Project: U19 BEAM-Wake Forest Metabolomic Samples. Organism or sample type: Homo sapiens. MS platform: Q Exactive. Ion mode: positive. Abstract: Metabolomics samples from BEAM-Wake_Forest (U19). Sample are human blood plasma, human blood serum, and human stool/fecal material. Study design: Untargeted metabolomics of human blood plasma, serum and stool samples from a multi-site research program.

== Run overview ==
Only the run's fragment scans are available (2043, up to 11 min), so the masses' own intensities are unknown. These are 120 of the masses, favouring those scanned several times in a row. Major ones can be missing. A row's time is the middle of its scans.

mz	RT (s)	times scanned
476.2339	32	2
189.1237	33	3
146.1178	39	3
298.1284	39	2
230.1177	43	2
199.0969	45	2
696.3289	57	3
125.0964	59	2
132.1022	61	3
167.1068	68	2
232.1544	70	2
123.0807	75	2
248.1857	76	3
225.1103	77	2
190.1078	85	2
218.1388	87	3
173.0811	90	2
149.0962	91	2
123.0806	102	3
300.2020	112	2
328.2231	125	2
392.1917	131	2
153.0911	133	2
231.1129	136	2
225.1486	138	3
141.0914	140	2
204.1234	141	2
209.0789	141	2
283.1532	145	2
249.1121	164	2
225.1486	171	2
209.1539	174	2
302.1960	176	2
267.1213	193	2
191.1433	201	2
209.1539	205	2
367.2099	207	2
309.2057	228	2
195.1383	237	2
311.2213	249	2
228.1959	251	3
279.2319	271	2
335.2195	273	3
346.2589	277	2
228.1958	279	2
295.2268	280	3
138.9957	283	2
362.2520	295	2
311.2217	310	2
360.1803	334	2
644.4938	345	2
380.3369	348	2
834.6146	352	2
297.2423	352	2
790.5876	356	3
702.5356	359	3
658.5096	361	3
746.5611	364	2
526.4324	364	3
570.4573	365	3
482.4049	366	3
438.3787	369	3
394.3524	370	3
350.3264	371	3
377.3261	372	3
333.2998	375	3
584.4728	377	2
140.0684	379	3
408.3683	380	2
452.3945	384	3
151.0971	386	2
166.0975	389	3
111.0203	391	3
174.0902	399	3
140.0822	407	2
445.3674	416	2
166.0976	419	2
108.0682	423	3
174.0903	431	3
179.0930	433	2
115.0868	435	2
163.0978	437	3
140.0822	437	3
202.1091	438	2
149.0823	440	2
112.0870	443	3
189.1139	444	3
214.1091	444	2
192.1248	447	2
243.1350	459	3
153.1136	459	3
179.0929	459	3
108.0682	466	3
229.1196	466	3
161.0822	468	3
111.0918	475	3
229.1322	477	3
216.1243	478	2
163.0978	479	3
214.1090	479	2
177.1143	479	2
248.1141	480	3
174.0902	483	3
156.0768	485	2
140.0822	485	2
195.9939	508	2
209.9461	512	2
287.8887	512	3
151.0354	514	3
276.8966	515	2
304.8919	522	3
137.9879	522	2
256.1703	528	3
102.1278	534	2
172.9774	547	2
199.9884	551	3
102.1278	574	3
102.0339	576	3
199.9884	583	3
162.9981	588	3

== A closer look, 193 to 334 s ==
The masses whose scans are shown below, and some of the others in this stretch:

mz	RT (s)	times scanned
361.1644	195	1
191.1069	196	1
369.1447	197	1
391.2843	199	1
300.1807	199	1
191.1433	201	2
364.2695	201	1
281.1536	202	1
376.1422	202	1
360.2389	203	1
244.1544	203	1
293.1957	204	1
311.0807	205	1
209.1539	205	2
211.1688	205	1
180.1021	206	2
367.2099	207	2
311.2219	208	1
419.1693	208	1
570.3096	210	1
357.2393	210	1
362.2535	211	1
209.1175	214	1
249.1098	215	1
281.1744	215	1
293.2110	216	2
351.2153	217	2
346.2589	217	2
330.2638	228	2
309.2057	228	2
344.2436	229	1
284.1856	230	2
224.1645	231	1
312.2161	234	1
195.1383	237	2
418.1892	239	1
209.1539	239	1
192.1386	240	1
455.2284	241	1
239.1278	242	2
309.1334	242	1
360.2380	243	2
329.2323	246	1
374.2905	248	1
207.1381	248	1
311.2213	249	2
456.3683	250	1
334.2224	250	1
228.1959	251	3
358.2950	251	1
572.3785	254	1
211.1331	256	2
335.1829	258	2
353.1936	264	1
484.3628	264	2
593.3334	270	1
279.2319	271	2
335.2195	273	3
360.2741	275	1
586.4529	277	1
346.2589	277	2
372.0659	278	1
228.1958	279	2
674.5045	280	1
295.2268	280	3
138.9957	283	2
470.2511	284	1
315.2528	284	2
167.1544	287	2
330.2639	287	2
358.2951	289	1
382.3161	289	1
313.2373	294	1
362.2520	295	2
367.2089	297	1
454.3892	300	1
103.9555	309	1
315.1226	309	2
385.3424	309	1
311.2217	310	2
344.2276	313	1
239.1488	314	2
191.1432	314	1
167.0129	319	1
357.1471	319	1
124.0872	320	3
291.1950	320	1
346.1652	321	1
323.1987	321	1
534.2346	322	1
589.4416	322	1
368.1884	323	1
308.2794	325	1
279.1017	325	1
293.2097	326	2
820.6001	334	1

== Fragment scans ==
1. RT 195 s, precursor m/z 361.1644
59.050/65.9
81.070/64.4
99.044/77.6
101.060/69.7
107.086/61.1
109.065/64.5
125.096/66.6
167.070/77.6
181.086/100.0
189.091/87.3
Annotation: The ion is C20H25O6+. This scan alone may not settle the call.
Fragment ions:
m/z 189.091 C12H13O2+
m/z 181.086 C10H13O3+
m/z 167.070 C9H11O3+
m/z 125.096 C8H13O+
m/z 109.065 C7H9O+
m/z 107.086 C8H11+
m/z 101.060 C5H9O2+
m/z 99.044 C5H7O2+
m/z 81.070 C6H9+
m/z 59.050 C3H7O+

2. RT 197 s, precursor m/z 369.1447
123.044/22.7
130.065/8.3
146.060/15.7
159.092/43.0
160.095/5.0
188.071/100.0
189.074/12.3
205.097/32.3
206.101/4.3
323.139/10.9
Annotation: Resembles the [M+H]+ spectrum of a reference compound (O=C(CCc1ccccc1)NC(Cc1c[nH]c2ccccc12)C(=O)O, m/z 337.1547); the precursor differs by +O2. Likely C20H20N2O5, observed as [M+H]+. Reads as two more oxygens. The link is tentative.
Fragment ions:
m/z 323.139 C19H19N2O3+ (loss of CH2O2)
m/z 205.097 C11H13N2O2+
m/z 188.071 C11H10NO2+
m/z 159.092 C10H11N2+
m/z 146.060 C9H8NO+
m/z 130.065 C9H8N+
m/z 123.044 C7H7O2+

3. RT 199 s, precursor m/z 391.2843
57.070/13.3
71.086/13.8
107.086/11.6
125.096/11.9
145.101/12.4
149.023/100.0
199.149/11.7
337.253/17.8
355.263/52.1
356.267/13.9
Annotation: The ion is C24H39O4+. Likely class: Steroids and steroid derivatives.
Fragment ions:
m/z 355.263 C24H35O2+ (loss of 2 H2O)
m/z 337.253 C24H33O+ (loss of 3 H2O)
m/z 199.149 C15H19+
m/z 149.023 C8H5O3+
m/z 145.101 C11H13+
m/z 125.096 C8H13O+
m/z 107.086 C8H11+
m/z 71.086 C5H11+
m/z 57.070 C4H9+

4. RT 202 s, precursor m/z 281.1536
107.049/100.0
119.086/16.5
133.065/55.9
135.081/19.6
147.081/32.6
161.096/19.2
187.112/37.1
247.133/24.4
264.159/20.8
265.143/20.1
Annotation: The ion is C19H21O2+.
Fragment ions:
m/z 187.112 C13H15O+ (loss of C6H6O)
m/z 161.096 C11H13O+
m/z 147.081 C10H11O+
m/z 135.081 C9H11O+
m/z 133.065 C9H9O+
m/z 119.086 C9H11+
m/z 107.049 C7H7O+

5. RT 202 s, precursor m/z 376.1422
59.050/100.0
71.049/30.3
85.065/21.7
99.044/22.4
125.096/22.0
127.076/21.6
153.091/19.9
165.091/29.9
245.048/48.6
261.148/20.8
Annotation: Likely formula C16H22O7S ([M+NH4]+, ion C16H26NO7S+). This scan alone may not settle the call.
Ranked candidates for C16H22O7S [M+NH4]+:
Cc1c(C)c2c(c(C)c1OS(=O)(=O)O)CCC(C)(CCC(=O)O)O2, p=48%
Cc1c(C)c(OS(=O)(=O)O)c(C)c(CCC2(C)CCC(=O)O2)c1O, p=12%
not listed, p=40%
Fragment ions:
m/z 245.048 C10H13O5S+
m/z 165.091 C10H13O2+
m/z 153.091 C9H13O2+
m/z 127.076 C7H11O2+
m/z 125.096 C8H13O+
m/z 99.044 C5H7O2+
m/z 85.065 C5H9O+
m/z 71.049 C4H7O+
m/z 59.050 C3H7O+

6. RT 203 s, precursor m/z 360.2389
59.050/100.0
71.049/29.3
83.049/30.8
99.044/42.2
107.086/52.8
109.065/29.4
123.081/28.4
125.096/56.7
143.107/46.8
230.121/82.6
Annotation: Likely formula C18H30O6 ([M+NH4]+, ion C18H34NO6+).
Fragment ions:
m/z 143.107 C8H15O2+
m/z 125.096 C8H13O+
m/z 123.081 C8H11O+
m/z 109.065 C7H9O+
m/z 107.086 C8H11+
m/z 99.044 C5H7O2+
m/z 83.049 C5H7O+
m/z 71.049 C4H7O+
m/z 59.050 C3H7O+

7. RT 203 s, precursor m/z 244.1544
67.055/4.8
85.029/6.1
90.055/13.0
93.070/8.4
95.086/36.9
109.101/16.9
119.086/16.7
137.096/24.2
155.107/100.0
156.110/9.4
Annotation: The ion is C12H22NO4+.
Fragment ions:
m/z 155.107 C9H15O2+ (loss of C3H7NO2)
m/z 137.096 C9H13O+
m/z 119.086 C9H11+
m/z 109.101 C8H13+
m/z 95.086 C7H11+
m/z 93.070 C7H9+
m/z 90.055 C3H8NO2+
m/z 85.029 C4H5O2+
m/z 67.055 C5H7+

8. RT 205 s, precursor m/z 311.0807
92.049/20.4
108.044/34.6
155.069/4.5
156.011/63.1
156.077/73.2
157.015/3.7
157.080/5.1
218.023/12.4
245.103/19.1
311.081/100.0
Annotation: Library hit: Sulfadimethoxine; C12H14N4O4S; [M+H]+; O=S(=O)(Nc1cc(OC)nc(OC)n1)c1ccc(N)cc1. The spectrum does not separate it from Sulfadoxine (COc1ncnc(NS(=O)(=O)c2ccc(N)cc2)c1OC). (Benzenoids > Benzene and substituted derivatives).
Fragment ions:
m/z 311.081 C12H15N4O4S+ (precursor)
m/z 245.103 C12H13N4O2+ (loss of H2O2S)
m/z 218.023 C6H8N3O4S+ (loss of C6H7N)
m/z 156.077 C6H10N3O2+
m/z 156.011 C6H6NO2S+
m/z 108.044 C6H6NO+
m/z 92.049 C6H6N+

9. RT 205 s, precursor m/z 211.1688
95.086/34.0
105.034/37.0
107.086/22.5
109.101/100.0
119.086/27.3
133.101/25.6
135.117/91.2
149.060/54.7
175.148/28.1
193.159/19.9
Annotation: Likely formula C13H22O2 ([M+H]+, ion C13H23O2+).
Fragment ions:
m/z 193.159 C13H21O+ (loss of H2O)
m/z 175.148 C13H19+ (loss of 2 H2O)
m/z 135.117 C10H15+ (loss of C3H8O2)
m/z 133.101 C10H13+
m/z 109.101 C8H13+
m/z 107.086 C8H11+
m/z 95.086 C7H11+

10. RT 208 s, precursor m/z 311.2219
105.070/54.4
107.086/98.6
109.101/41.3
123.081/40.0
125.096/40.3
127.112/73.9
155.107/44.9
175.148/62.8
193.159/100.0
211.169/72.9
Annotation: The ion is C18H31O4+.
Fragment ions:
m/z 211.169 C13H23O2+
m/z 193.159 C13H21O+
m/z 175.148 C13H19+
m/z 155.107 C9H15O2+
m/z 127.112 C8H15O+
m/z 125.096 C8H13O+
m/z 123.081 C8H11O+
m/z 109.101 C8H13+
m/z 107.086 C8H11+
m/z 105.070 C8H9+

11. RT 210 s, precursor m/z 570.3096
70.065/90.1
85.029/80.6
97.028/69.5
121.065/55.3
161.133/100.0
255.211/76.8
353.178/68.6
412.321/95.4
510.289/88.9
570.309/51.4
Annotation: Likely formula C29H47NO8S ([M+H]+, ion C29H48NO8S+). Likely class: Steroids and steroid derivatives.
Fragment ions:
m/z 570.309 C29H48NO8S+ (precursor)
m/z 510.289 C27H44NO6S+ (loss of C2H4O2)
m/z 412.321 C27H42NO2+
m/z 353.178 C19H29O4S+
m/z 255.211 C19H27+
m/z 161.133 C12H17+
m/z 121.065 C8H9O+
m/z 97.028 C5H5O2+
m/z 85.029 C4H5O2+
m/z 70.065 C4H8N+

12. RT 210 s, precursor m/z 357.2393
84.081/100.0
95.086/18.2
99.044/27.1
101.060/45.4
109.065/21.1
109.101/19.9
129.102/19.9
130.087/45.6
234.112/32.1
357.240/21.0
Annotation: Likely formula C18H32N2O5 ([M+H]+, ion C18H33N2O5+).
Fragment ions:
m/z 357.240 C18H33N2O5+ (precursor)
m/z 130.087 C6H12NO2+
m/z 129.102 C6H13N2O+
m/z 109.101 C8H13+
m/z 109.065 C7H9O+
m/z 101.060 C5H9O2+
m/z 99.044 C5H7O2+
m/z 95.086 C7H11+
m/z 84.081 C5H10N+

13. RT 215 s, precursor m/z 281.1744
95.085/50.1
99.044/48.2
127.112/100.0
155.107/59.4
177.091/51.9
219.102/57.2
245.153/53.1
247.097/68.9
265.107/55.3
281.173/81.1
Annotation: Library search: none. No confident formula. Mass differences fit 2 H2O to 245.153. Fragments with one fitting formula: 155.107 C9H15O2+, 127.112 C8H15O+, 99.044 C5H7O2+, 95.085 C7H11+.

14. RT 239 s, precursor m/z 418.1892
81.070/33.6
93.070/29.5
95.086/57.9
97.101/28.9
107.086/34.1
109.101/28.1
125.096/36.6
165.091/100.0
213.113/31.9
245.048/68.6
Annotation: Likely formula C19H28O7S ([M+NH4]+, ion C19H32NO7S+). This scan alone may not settle the call.
Ranked candidates for C19H28O7S [M+NH4]+:
Cc1c(C)c2c(c(C)c1OS(=O)(=O)O)CCC(C)(CCCC(C)C(=O)O)O2 (in silico), p=19%
not listed, p=81%
Fragment ions:
m/z 245.048 C10H13O5S+
m/z 213.113 C11H17O4+
m/z 165.091 C10H13O2+
m/z 125.096 C8H13O+
m/z 109.101 C8H13+
m/z 107.086 C8H11+
m/z 97.101 C7H13+
m/z 95.086 C7H11+
m/z 93.070 C7H9+
m/z 81.070 C6H9+

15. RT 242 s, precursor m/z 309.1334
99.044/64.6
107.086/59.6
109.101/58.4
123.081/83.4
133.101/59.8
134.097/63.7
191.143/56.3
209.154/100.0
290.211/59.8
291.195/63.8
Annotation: Ion formula probably C16H21O6+.
Fragment ions:
m/z 209.154 C13H21O2+ (loss of C3O4)
m/z 191.143 C13H19O+
m/z 133.101 C10H13+
m/z 123.081 C8H11O+
m/z 109.101 C8H13+
m/z 107.086 C8H11+
m/z 99.044 C5H7O2+

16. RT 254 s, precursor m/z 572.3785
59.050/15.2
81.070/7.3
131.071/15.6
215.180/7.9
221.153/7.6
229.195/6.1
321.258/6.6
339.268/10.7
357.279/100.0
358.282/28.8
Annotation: The ion is C30H54NO9+. Some main peaks are unassigned, so the spectrum may be mixed.

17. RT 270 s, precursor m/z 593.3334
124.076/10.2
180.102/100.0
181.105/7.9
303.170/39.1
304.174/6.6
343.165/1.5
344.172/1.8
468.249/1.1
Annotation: [M+H]+ of C33H44N4O6; best candidate, uncertain: Urobilinogen, CCC1=C(C)C(Cc2[nH]c(Cc3[nH]c(CC4NC(=O)C(C)=C4CC)c(C)c3CCC(=O)O)c(CCC(=O)O)c2C)NC1=O. Likely class: Tetrapyrroles and derivatives.
Ranked candidates for C33H44N4O6 [M+H]+:
Urobilinogen, CCC1=C(C)C(Cc2[nH]c(Cc3[nH]c(CC4NC(=O)C(C)=C4CC)c(C)c3CCC(=O)O)c(CCC(=O)O)c2C)NC1=O, p=65%
CCC1=C(C)C(Cc2[nH]c(Cc3[nH]c(CC4NC(=O)C(CC)=C4C)c(C)c3CCC(=O)O)c(CCC(=O)O)c2C)NC1=O, p=6%
not listed, p=29%
Fragment ions:
m/z 303.170 C17H23N2O3+
m/z 180.102 C10H14NO2+
m/z 124.076 C7H10NO+

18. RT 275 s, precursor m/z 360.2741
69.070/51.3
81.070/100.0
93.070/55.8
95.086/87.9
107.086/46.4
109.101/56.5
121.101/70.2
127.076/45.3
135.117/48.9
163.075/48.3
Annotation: Ion formula probably C19H38NO5+. Another ion of the same compound would help confirm this.
Fragment ions:
m/z 163.075 C10H11O2+
m/z 135.117 C10H15+
m/z 127.076 C7H11O2+
m/z 121.101 C9H13+
m/z 109.101 C8H13+
m/z 107.086 C8H11+
m/z 95.086 C7H11+
m/z 93.070 C7H9+
m/z 81.070 C6H9+
m/z 69.070 C5H9+

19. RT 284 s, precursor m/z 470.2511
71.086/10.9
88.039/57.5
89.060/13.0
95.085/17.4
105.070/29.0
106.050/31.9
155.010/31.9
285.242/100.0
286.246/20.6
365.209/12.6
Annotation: A weak lead: LPS 14:0, C20H40NO9P, [M+H]+.
Fragment ions:
m/z 365.209 C17H34O6P+
m/z 285.242 C17H33O3+
m/z 155.010 C3H8O5P+
m/z 106.050 C3H8NO3+
m/z 105.070 C8H9+
m/z 95.085 C7H11+
m/z 89.060 C4H9O2+
m/z 88.039 C3H6NO2+
m/z 71.086 C5H11+

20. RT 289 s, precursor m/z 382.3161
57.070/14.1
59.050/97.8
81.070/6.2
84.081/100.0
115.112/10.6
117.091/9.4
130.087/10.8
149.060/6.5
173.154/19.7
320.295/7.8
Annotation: Ion formula probably C19H44NO6+.
Fragment ions:
m/z 173.154 C10H21O2+
m/z 130.087 C6H12NO2+
m/z 117.091 C6H13O2+
m/z 115.112 C7H15O+
m/z 84.081 C5H10N+
m/z 81.070 C6H9+
m/z 59.050 C3H7O+
m/z 57.070 C4H9+

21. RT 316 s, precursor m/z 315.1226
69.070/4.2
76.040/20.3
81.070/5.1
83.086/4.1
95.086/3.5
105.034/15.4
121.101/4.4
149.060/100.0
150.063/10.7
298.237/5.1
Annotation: [M+H]+ of C18H18O5, probably Diethylene glycol dibenzoate, O=C(OCCOCCOC(=O)c1ccccc1)c1ccccc1.
Ranked candidates for C18H18O5 [M+H]+:
Diethylene glycol dibenzoate, O=C(OCCOCCOC(=O)c1ccccc1)c1ccccc1, p=80%
not listed, p=20%
Fragment ions:
m/z 149.060 C9H9O2+ (piece *CCOC(=O)c1ccccc1)
m/z 121.101 C9H13+
m/z 105.034 C7H5O+ benzoyl
m/z 83.086 C6H11+
m/z 81.070 C6H9+
m/z 69.070 C5H9+

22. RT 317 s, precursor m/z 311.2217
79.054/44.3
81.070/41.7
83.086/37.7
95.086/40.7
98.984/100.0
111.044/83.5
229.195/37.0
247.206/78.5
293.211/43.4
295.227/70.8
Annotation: The ion is C18H31O4+.
Fragment ions:
m/z 293.211 C18H29O3+ (loss of H2O)
m/z 247.206 C17H27O+ (loss of CH2O2 + H2O)
m/z 229.195 C17H25+
m/z 111.044 C6H7O2+
m/z 95.086 C7H11+
m/z 83.086 C6H11+
m/z 81.070 C6H9+
m/z 79.054 C6H7+

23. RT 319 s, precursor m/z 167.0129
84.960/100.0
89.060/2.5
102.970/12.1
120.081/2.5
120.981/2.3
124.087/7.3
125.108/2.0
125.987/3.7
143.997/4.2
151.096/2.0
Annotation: Reads as inorganic or metal-containing ion.

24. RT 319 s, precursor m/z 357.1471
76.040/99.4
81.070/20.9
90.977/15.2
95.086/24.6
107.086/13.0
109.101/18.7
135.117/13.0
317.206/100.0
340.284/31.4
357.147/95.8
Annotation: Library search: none. No confident formula. Fragments with one fitting formula: 135.117 C10H15+, 109.101 C8H13+, 107.086 C8H11+, 95.086 C7H11+, 81.070 C6H9+, 76.040 C2H6NO2+.

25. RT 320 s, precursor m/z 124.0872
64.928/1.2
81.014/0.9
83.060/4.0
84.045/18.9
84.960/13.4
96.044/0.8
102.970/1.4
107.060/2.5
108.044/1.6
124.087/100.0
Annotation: Ion formula probably C6H10N3+. The call may need more than this one scan.

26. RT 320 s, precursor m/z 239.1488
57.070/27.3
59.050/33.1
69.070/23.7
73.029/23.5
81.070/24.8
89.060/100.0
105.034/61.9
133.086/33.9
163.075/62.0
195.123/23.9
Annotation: [M+H]+ of C10H22O6, probably pentaethylene glycol, OCCOCCOCCOCCOCCO. Likely class: Organooxygen compounds. This scan alone may not settle the call.
Ranked candidates for C10H22O6 [M+H]+:
pentaethylene glycol, OCCOCCOCCOCCOCCO, p=79%
not listed, p=21%
Fragment ions:
m/z 195.123 C8H19O5+ (loss of C2H4O)
m/z 133.086 C6H13O3+ (piece *CCOCCOCCO)
m/z 105.034 C7H5O+
m/z 89.060 C4H9O2+ (piece *CCOCCO)
m/z 81.070 C6H9+
m/z 73.029 C3H5O2+
m/z 69.070 C5H9+
m/z 59.050 C3H7O+
m/z 57.070 C4H9+

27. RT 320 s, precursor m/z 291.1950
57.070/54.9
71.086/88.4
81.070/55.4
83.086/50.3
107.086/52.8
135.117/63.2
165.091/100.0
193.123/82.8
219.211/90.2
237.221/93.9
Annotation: Ion formula probably C18H27O3+.
Fragment ions:
m/z 219.211 C16H27+ (loss of C2O3)
m/z 193.123 C12H17O2+ (loss of C6H10O)
m/z 165.091 C10H13O2+
m/z 135.117 C10H15+
m/z 107.086 C8H11+
m/z 83.086 C6H11+
m/z 81.070 C6H9+
m/z 71.086 C5H11+
m/z 57.070 C4H9+

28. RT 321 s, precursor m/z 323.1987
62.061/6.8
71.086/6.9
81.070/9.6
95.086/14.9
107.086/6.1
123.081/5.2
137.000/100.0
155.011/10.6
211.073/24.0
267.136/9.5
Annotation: [M+H]+ of C15H31O5P; best candidate, uncertain: butyl 3-dibutoxyphosphorylpropanoate, CCCCOC(=O)CCP(=O)(OCCCC)OCCCC.
Ranked candidates for C15H31O5P [M+H]+:
butyl 3-dibutoxyphosphorylpropanoate, CCCCOC(=O)CCP(=O)(OCCCC)OCCCC, p=69%
not listed, p=31%
Fragment ions:
m/z 267.136 C11H24O5P+ (loss of C4H8)
m/z 211.073 C7H16O5P+
m/z 155.011 C3H8O5P+
m/z 137.000 C3H6O4P+
m/z 123.081 C8H11O+
m/z 107.086 C8H11+
m/z 95.086 C7H11+
m/z 81.070 C6H9+
m/z 71.086 C5H11+

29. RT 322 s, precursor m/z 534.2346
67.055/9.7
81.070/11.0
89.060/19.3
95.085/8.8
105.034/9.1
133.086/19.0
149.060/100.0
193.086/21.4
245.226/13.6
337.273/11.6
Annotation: Likely formula C27H32O10 ([M+NH4]+, ion C27H36NO10+). This scan alone may not settle the call.
Ranked candidates for C27H32O10 [M+NH4]+:
O=C(CCCC(=O)OCCOCCOC(=O)c1ccccc1)OCCOCCOC(=O)c1ccccc1 (in silico), p=12%
not listed, p=88%
Fragment ions:
m/z 245.226 C18H29+
m/z 193.086 C11H13O3+
m/z 149.060 C9H9O2+
m/z 133.086 C6H13O3+
m/z 105.034 C7H5O+
m/z 95.085 C7H11+
m/z 89.060 C4H9O2+
m/z 81.070 C6H9+
m/z 67.055 C5H7+

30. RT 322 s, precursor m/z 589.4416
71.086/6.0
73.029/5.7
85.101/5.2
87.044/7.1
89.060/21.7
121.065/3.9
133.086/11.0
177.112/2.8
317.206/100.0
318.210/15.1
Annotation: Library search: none. No confident formula. Fragments with one fitting formula: 133.086 C6H13O3+, 89.060 C4H9O2+, 87.044 C4H7O2+, 85.101 C6H13+, 73.029 C3H5O2+, 71.086 C5H11+.

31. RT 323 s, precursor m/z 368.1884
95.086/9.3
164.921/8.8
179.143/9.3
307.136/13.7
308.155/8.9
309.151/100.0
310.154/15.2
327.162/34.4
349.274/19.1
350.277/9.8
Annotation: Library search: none. No confident formula. Fragments with one fitting formula: 95.086 C7H11+.

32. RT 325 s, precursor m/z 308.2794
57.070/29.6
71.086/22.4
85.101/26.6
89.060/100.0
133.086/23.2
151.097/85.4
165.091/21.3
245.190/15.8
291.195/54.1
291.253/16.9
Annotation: [M+NH4]+ of C16H34O4; a weak lead is 2-[2-(2-decoxyethoxy)ethoxy]ethanol, CCCCCCCCCCOCCOCCOCCO or something close to it. Likely class: Organooxygen compounds.
Ranked candidates for C16H34O4 [M+NH4]+:
2-[2-(2-decoxyethoxy)ethoxy]ethanol, CCCCCCCCCCOCCOCCOCCO, p=38%
2-[2-[2-(7-methylnonoxy)ethoxy]ethoxy]ethanol, CCC(C)CCCCCCOCCOCCOCCO, p=4%
2-[2-[2-(8-methylnonoxy)ethoxy]ethoxy]ethanol, CC(C)CCCCCCCOCCOCCOCCO, p=4%
not listed, p=54%
Fragment ions:
m/z 291.253 C16H35O4+ (loss of NH3)
m/z 151.097 C6H15O4+
m/z 85.101 C6H13+
m/z 71.086 C5H11+
m/z 57.070 C4H9+

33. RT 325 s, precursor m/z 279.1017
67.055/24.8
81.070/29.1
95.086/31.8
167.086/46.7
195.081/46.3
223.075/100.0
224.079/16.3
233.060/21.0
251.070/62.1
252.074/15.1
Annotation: Likely formula C18H14O3 ([M+H]+, ion C18H15O3+).
Ranked candidates for C18H14O3 [M+H]+:
2-ethoxy-3-phenylnaphthalene-1,4-dione, CCOC1=C(c2ccccc2)C(=O)c2ccccc2C1=O, p=35%
2-ethoxy-6-phenylnaphthalene-1,4-dione, CCOC1=CC(=O)c2cc(-c3ccccc3)ccc2C1=O, p=5%
not listed, p=60%
Fragment ions:
m/z 251.070 C16H11O3+ (loss of C2H4)
m/z 233.060 C16H9O2+ (loss of C2H6O)
m/z 223.075 C15H11O2+ (loss of C3H4O)
m/z 195.081 C14H11O+ (loss of C4H4O2)
m/z 167.086 C13H11+
m/z 81.070 C6H9+
m/z 67.055 C5H7+

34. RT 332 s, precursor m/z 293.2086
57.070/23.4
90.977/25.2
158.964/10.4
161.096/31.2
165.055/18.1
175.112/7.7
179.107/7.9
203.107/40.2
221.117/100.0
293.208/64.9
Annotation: The ion is C16H30NaO3+. Another ion of the same compound would help confirm this. Some main peaks are unassigned, so the spectrum may be mixed.

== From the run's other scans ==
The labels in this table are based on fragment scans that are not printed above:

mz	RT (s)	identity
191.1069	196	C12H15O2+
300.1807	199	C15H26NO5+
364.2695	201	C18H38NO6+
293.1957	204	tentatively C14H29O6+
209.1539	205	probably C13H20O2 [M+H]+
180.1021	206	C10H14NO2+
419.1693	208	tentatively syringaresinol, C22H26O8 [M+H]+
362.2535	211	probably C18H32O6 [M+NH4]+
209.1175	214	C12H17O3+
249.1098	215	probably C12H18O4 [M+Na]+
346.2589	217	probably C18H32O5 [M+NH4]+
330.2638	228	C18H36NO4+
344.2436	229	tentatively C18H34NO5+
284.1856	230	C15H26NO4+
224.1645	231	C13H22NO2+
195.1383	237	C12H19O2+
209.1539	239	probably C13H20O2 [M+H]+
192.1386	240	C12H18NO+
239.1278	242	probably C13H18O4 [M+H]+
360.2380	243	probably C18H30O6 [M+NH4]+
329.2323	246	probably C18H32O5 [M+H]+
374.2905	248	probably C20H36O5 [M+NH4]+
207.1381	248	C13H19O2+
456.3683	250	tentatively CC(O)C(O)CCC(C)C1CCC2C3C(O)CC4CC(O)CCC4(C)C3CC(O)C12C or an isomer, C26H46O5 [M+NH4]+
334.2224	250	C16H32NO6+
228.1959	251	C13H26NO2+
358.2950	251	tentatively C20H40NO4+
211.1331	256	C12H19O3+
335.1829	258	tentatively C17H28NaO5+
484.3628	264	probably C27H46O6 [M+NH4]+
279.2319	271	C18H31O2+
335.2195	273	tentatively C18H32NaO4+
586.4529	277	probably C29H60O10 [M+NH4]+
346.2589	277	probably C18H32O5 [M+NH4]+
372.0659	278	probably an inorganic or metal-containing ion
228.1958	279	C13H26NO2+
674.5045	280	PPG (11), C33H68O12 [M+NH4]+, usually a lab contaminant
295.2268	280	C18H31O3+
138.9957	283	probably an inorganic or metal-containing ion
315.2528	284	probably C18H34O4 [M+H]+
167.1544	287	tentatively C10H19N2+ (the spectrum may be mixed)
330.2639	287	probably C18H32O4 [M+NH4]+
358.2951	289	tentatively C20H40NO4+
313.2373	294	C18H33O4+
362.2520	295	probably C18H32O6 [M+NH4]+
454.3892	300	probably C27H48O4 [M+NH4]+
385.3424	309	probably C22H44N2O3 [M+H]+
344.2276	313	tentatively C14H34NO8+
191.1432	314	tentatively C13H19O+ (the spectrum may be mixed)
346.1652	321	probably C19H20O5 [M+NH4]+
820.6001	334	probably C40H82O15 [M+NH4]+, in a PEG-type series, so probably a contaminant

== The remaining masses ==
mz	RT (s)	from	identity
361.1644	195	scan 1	probably C20H25O6+
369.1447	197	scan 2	probably C20H20N2O5 [M+H]+
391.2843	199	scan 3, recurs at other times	C24H39O4+ (perhaps background, or a peak's tail)
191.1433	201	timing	probably [M+H-H2O]+ of the molecule that gives 209.1539 (C13H20O2)
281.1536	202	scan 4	C19H21O2+
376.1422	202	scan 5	probably C16H22O7S [M+NH4]+
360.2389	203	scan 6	probably C18H30O6 [M+NH4]+
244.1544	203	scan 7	C12H22NO4+
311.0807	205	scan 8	putatively Sulfadimethoxine or an isomer, C12H14N4O4S [M+H]+, often an added standard
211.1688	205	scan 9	probably C13H22O2 [M+H]+
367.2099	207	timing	probably [M+Na]+ of the molecule that gives 362.2535 (C18H32O6)
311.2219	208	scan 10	C18H31O4+
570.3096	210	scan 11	probably C29H47NO8S [M+H]+
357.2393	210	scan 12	probably C18H32N2O5 [M+H]+
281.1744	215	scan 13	unassigned
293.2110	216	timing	probably [M+H-2H2O]+ of the molecule that gives 346.2589 (C18H32O5)
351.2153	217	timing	probably [M+Na]+ of the molecule that gives 346.2589 (C18H32O5)
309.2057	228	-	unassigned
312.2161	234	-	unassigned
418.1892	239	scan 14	probably C19H28O7S [M+NH4]+
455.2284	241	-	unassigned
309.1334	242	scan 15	tentatively C16H21O6+
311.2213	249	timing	probably [M+H-H2O]+ of the molecule that gives 329.2323 (C18H32O5)
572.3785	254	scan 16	probably C30H54NO9+ (the spectrum may be mixed)
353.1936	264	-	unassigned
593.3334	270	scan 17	tentatively Urobilinogen, C33H44N4O6 [M+H]+
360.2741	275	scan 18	tentatively C19H38NO5+
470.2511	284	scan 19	tentatively LPS 14:0, C20H40NO9P [M+H]+
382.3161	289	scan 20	tentatively C19H44NO6+
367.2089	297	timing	probably [M+Na]+ of the molecule that gives 362.2520 (C18H32O6)
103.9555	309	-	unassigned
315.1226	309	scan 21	likely Diethylene glycol dibenzoate, C18H18O5 [M+H]+, usually a lab contaminant
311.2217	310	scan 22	C18H31O4+
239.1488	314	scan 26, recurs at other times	likely pentaethylene glycol, C10H22O6 [M+H]+, usually a lab contaminant (perhaps background, or a peak's tail)
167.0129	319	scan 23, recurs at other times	probably an inorganic or metal-containing ion (perhaps background, or a peak's tail)
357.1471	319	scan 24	unassigned
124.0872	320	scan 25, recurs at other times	tentatively C6H10N3+ (perhaps background, or a peak's tail)
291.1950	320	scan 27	tentatively C18H27O3+
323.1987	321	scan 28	tentatively butyl 3-dibutoxyphosphorylpropanoate, C15H31O5P [M+H]+, usually a lab contaminant
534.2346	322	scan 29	probably C27H32O10 [M+NH4]+
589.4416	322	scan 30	unassigned
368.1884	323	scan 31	unassigned
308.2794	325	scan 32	tentatively 2-[2-(2-decoxyethoxy)ethoxy]ethanol or an isomer, C16H34O4 [M+NH4]+, usually a lab contaminant
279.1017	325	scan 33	probably C18H14O3 [M+H]+
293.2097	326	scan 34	probably C16H30NaO3+ (the spectrum may be mixed)

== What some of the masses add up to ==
- At 205 s, 2 masses probably come from one molecule, C13H20O2: 209.1539 [M+H]+ and 191.1433 [M+H-H2O]+.
- At 211 s, 2 masses probably come from one molecule, C18H32O6: 362.2535 [M+NH4]+ and 367.2099 [M+Na]+.
- At 217 s, 3 masses probably come from one molecule, C18H32O5: 346.2589 [M+NH4]+, 351.2153 [M+Na]+ and 293.2110 [M+H-2H2O]+.
- At 246 s, 2 masses probably come from one molecule, C18H32O5: 329.2323 [M+H]+ and 311.2213 [M+H-H2O]+.
- At 295 s, 2 masses probably come from one molecule, C18H32O6: 362.2520 [M+NH4]+ and 367.2089 [M+Na]+.